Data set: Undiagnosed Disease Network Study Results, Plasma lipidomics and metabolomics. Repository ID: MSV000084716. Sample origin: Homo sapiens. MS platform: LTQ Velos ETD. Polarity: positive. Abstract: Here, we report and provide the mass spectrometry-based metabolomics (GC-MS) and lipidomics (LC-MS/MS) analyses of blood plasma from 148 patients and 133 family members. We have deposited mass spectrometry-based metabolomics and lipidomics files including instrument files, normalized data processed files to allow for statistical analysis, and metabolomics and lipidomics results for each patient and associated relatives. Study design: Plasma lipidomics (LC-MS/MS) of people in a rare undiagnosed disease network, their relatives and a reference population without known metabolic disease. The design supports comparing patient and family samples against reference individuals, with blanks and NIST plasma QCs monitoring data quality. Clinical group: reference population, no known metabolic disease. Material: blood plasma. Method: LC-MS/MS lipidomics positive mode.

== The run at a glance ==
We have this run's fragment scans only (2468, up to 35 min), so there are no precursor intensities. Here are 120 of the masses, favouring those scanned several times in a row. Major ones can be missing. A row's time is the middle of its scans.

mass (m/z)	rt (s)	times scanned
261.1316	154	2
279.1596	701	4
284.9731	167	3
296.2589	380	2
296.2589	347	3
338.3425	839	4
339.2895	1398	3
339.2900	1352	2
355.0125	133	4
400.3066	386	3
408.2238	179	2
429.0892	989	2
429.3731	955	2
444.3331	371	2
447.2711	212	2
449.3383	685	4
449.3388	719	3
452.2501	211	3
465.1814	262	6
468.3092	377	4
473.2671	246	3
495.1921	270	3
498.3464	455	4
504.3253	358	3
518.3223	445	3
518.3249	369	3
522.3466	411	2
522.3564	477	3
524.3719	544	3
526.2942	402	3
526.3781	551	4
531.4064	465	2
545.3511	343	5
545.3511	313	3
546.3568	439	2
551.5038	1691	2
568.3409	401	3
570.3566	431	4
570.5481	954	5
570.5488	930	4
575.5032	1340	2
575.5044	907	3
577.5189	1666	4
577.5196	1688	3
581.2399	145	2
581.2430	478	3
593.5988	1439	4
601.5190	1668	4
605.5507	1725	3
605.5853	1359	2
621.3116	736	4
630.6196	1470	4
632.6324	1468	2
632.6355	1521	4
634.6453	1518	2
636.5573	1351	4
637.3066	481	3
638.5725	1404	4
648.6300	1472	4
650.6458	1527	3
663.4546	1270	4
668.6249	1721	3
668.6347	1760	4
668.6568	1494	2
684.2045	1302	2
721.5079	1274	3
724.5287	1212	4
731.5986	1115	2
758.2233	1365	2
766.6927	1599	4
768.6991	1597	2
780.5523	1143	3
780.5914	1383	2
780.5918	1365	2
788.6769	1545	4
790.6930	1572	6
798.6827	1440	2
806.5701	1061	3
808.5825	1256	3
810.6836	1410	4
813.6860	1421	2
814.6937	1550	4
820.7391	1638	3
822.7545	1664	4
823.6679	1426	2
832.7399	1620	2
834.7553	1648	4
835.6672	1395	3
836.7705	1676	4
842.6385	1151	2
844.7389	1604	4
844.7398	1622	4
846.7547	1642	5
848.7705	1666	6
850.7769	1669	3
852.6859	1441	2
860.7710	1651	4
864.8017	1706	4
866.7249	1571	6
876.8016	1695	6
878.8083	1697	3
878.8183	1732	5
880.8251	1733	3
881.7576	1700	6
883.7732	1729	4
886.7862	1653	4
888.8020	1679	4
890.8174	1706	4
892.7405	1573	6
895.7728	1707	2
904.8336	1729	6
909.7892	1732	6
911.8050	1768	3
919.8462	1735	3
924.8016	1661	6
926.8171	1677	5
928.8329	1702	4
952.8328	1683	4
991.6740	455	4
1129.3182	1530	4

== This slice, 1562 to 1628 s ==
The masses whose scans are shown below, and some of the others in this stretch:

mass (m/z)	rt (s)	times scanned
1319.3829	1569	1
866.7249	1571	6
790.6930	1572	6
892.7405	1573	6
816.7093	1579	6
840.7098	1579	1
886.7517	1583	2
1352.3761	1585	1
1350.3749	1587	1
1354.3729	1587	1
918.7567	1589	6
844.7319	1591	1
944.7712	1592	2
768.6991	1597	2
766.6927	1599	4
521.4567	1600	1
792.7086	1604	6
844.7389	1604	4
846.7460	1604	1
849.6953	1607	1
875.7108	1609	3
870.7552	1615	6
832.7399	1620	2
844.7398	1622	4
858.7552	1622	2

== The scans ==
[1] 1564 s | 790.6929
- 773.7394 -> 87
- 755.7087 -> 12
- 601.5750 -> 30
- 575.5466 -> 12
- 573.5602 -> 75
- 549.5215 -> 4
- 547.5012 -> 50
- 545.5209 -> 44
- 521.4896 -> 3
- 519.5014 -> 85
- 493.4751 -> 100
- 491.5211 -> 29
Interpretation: Composition C49H92NO6+; not identified further. A better scan would help confirm this.

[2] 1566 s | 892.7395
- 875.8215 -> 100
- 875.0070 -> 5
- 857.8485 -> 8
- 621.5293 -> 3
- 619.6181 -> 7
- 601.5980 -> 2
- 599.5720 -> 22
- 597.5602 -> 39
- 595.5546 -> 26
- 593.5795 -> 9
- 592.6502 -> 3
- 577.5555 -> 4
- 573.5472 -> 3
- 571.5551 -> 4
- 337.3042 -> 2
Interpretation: Composition C57H98NO6+; not identified further. A better scan would help confirm this.

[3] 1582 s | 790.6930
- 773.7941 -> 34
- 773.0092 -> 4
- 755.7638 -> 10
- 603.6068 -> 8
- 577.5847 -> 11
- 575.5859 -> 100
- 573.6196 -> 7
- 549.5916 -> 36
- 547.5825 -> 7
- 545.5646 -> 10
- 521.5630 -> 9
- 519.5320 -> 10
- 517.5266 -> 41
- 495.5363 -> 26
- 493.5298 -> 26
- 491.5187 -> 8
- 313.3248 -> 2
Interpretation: Tentative composition C49H92NO6+. A better scan would help confirm this.

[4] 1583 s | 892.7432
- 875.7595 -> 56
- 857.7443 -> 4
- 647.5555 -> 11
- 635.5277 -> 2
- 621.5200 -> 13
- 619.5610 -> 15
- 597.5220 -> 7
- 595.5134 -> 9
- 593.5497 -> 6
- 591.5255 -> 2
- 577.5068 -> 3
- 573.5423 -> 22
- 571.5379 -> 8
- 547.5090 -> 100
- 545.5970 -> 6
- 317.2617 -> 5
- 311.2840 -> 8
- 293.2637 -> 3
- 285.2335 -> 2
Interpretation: Tentative composition C57H98NO6+.
Fragment ions:
  m/z 593.5497 C38H73O4+
  m/z 573.5423 C42H69+
  m/z 547.5090 C36H67O3+

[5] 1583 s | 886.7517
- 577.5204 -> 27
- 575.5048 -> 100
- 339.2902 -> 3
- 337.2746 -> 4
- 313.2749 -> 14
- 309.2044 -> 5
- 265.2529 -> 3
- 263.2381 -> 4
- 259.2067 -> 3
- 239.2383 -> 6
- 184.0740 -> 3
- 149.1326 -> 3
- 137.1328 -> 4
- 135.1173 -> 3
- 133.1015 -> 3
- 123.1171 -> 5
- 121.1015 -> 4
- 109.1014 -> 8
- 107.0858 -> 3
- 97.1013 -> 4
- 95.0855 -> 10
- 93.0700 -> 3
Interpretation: Ion C55H100NO7+, likely [M+NH4]+ of C55H96O7; structure open. Class: Glycerolipids.
Fragment ions:
  m/z 577.5204 C37H69O4+
  m/z 575.5048 C37H67O4+
  m/z 337.2746 C21H37O3+
  m/z 313.2749 C19H37O3+
  m/z 239.2383 C16H31O+
  m/z 137.1328 C10H17+
  m/z 123.1171 C9H15+
  m/z 121.1015 C9H13+
  m/z 109.1014 C8H13+
  m/z 95.0855 C7H11+

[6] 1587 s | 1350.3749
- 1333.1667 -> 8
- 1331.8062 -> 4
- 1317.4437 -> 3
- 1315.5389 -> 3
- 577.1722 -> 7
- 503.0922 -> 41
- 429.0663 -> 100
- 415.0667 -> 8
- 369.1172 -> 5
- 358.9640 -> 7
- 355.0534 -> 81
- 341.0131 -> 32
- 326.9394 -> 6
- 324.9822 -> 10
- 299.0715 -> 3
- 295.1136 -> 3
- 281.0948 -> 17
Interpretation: Likely siloxane background ion. A better scan would help confirm this.

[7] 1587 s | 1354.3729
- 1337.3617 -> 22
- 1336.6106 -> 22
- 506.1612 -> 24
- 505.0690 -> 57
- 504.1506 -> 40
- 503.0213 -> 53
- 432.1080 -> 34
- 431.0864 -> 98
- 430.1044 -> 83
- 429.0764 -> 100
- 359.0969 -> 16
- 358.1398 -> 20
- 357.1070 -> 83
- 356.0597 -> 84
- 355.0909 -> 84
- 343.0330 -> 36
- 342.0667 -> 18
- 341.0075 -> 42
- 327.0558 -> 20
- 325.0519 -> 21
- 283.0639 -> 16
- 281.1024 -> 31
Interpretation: Likely siloxane background ion. A better scan would help confirm this.

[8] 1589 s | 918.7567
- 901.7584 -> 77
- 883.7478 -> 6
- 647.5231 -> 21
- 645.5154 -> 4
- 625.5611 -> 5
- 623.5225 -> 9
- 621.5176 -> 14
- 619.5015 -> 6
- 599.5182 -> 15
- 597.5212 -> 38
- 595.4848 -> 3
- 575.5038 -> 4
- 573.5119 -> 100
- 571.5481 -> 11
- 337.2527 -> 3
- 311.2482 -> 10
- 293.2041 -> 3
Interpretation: Tentative composition C59H100NO6+.

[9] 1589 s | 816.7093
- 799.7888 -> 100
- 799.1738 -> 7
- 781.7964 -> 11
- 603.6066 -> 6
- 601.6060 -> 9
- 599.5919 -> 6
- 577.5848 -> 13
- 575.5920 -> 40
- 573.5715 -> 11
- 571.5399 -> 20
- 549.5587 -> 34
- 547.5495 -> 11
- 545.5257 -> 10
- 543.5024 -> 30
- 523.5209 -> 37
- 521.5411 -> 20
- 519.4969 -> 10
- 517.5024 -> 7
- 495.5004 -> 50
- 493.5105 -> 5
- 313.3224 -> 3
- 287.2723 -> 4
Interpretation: Tentative composition C51H94NO6+. A better scan would help confirm this.

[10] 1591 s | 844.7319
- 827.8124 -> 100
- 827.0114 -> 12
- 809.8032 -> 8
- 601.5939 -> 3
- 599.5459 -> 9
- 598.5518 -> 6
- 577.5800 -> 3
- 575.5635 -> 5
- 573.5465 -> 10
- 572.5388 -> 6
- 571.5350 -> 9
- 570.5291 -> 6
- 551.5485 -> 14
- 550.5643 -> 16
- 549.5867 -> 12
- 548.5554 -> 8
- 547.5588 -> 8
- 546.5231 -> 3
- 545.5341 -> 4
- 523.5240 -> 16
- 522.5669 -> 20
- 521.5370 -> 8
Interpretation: Composition C53H96NO6+; not identified further. What was isolated is the M+2 isotope of that ion.

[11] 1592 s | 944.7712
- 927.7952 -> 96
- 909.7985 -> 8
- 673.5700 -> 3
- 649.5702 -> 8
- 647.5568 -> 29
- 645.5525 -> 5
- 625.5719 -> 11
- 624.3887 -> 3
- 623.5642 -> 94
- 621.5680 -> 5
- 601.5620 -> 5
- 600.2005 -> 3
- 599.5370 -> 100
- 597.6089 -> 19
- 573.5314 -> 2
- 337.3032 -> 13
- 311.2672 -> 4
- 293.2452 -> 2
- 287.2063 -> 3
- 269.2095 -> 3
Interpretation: Composition C61H102NO6+; not identified further. A better scan would help confirm this.

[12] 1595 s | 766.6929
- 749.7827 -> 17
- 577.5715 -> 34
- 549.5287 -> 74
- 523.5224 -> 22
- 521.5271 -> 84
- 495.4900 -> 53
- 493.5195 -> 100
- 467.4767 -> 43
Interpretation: Tentative composition C47H92NO6+. A better scan would help confirm this.

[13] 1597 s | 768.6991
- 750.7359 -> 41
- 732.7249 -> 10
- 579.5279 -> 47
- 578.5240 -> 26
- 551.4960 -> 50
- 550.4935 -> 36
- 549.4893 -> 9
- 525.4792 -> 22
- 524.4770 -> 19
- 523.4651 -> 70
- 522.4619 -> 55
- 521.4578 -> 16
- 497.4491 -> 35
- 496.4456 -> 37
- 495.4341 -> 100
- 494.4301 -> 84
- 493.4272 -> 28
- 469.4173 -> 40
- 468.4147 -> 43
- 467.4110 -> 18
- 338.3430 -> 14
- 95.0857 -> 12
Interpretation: Tentative composition C47H92NO6+. What was isolated is the M+2 isotope of that ion.

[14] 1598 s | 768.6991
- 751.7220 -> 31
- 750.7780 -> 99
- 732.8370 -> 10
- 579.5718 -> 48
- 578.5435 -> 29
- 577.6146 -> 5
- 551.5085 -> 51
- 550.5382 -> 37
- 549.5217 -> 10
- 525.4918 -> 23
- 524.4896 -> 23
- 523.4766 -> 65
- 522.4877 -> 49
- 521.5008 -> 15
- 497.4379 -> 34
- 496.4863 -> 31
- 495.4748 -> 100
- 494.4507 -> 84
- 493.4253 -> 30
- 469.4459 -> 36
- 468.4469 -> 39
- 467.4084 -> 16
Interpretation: Tentative composition C47H92NO6+. What was isolated is the M+2 isotope of that ion.

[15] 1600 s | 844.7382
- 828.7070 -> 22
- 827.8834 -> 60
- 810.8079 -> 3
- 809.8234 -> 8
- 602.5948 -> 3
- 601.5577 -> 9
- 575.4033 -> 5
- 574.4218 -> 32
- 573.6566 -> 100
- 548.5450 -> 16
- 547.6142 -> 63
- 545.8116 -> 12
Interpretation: Composition C53H98NO6+; not identified further. A better scan would help confirm this.

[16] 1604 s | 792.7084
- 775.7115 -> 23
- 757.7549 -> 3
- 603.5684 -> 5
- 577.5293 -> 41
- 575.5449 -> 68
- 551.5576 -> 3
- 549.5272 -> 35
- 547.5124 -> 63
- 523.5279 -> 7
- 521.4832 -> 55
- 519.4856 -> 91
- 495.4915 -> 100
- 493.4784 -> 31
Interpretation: Composition C49H94NO6+; not identified further. A better scan would help confirm this.

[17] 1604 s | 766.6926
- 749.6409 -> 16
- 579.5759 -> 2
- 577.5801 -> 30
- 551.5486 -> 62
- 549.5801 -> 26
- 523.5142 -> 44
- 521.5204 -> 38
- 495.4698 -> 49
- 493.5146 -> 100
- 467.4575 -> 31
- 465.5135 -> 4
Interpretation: Composition C47H92NO6+; not identified further. A better scan would help confirm this.

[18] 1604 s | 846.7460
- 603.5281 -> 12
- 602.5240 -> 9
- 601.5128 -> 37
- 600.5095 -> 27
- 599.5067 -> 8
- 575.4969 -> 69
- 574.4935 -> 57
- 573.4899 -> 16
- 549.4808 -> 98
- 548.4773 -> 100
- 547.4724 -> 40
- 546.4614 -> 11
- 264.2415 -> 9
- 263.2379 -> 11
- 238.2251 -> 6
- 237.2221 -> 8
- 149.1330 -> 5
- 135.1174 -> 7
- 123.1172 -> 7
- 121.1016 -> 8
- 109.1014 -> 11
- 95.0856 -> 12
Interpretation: Composition C53H98NO6+; not identified further. What was isolated is the M+2 isotope of that ion.

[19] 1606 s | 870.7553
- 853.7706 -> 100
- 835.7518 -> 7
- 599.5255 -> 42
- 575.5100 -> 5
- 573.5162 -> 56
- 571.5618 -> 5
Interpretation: Tentative composition C55H100NO6+. Much of the strong signal is not assigned to this ion.

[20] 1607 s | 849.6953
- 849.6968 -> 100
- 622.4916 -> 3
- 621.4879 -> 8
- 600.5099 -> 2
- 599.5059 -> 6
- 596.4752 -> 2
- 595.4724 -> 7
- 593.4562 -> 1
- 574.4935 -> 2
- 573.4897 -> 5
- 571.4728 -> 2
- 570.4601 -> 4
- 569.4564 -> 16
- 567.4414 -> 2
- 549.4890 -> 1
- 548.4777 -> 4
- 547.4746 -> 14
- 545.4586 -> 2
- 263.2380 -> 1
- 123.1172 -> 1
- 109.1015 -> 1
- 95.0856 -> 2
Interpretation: Tentative composition C53H94NaO6+.
Fragment ions:
  m/z 849.6968 C53H94NaO6+ (precursor)
  m/z 621.4879 C39H66NaO4+
  m/z 599.5059 C39H67O4+
  m/z 593.4562 C37H62NaO4+
  m/z 573.4897 C37H65O4+
  m/z 547.4746 C35H63O4+
  m/z 545.4586 C35H61O4+
  m/z 263.2380 C18H31O+
  m/z 123.1172 C9H15+
  m/z 109.1015 C8H13+
  m/z 95.0856 C7H11+

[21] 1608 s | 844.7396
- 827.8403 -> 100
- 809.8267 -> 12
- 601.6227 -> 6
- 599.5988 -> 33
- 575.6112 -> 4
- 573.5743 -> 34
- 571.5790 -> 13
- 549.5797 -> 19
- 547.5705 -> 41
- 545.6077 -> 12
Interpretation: Composition C53H98NO6+; not identified further. A better scan would help confirm this.

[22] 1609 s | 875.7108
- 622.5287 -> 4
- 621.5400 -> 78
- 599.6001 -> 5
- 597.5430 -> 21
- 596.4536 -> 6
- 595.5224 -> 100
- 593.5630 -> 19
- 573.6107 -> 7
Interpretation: Tentative composition C55H96NaO6+.
Fragment ions:
  m/z 599.6001 C38H79O4+
  m/z 593.5630 C40H74NaO+

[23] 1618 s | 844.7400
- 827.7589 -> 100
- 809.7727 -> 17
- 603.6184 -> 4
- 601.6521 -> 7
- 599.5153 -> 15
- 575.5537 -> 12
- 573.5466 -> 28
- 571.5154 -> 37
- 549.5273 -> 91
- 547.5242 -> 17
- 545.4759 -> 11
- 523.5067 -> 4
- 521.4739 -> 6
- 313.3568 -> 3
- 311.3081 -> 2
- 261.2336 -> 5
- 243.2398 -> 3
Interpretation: Tentative composition C53H98NO6+.

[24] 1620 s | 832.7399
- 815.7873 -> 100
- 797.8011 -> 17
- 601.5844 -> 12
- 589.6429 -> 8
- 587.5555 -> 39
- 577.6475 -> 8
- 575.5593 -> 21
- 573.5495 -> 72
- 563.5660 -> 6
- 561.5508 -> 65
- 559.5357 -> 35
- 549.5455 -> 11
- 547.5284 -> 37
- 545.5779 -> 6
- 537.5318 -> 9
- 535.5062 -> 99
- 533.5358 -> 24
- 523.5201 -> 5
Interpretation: Tentative composition C52H98NO6+.

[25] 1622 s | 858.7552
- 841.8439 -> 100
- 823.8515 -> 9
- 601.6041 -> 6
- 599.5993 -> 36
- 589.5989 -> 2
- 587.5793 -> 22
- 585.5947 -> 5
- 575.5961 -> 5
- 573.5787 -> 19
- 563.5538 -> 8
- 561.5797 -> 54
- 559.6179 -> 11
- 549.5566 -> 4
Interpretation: Tentative composition C54H100NO6+.

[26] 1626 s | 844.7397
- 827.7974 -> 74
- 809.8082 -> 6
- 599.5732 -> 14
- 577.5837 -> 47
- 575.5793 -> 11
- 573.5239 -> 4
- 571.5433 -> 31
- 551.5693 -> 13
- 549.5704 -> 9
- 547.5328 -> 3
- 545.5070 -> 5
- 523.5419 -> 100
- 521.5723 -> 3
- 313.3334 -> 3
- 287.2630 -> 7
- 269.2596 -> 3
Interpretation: Tentative composition C53H98NO6+. A better scan would help confirm this.

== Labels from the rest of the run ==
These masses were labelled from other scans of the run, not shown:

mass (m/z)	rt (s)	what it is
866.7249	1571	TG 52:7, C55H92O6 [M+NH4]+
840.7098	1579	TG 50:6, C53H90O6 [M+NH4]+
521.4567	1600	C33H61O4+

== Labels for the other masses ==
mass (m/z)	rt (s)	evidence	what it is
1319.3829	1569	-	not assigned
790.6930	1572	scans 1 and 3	probably C49H92NO6+
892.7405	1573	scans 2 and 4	probably C57H98NO6+
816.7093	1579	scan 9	tentatively C51H94NO6+
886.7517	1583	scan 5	probably C55H96O7 [M+NH4]+
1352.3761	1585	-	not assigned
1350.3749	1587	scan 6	probably a siloxane background ion
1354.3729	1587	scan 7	probably a siloxane background ion
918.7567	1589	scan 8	tentatively C59H100NO6+
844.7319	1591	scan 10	perhaps an isotope peak of C53H96NO6+
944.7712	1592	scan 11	probably C61H102NO6+
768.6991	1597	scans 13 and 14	perhaps an isotope peak of C47H92NO6+
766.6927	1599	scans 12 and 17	tentatively C47H92NO6+
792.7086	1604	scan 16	probably C49H94NO6+
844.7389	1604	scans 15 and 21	probably C53H98NO6+
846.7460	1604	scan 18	perhaps an isotope peak of C53H98NO6+
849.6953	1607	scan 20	tentatively C53H94NaO6+
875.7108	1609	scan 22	tentatively C55H96NaO6+
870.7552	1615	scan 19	tentatively C55H100NO6+ (the spectrum may be mixed)
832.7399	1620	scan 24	tentatively C52H98NO6+
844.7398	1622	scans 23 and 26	tentatively C53H98NO6+
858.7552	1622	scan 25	tentatively C54H100NO6+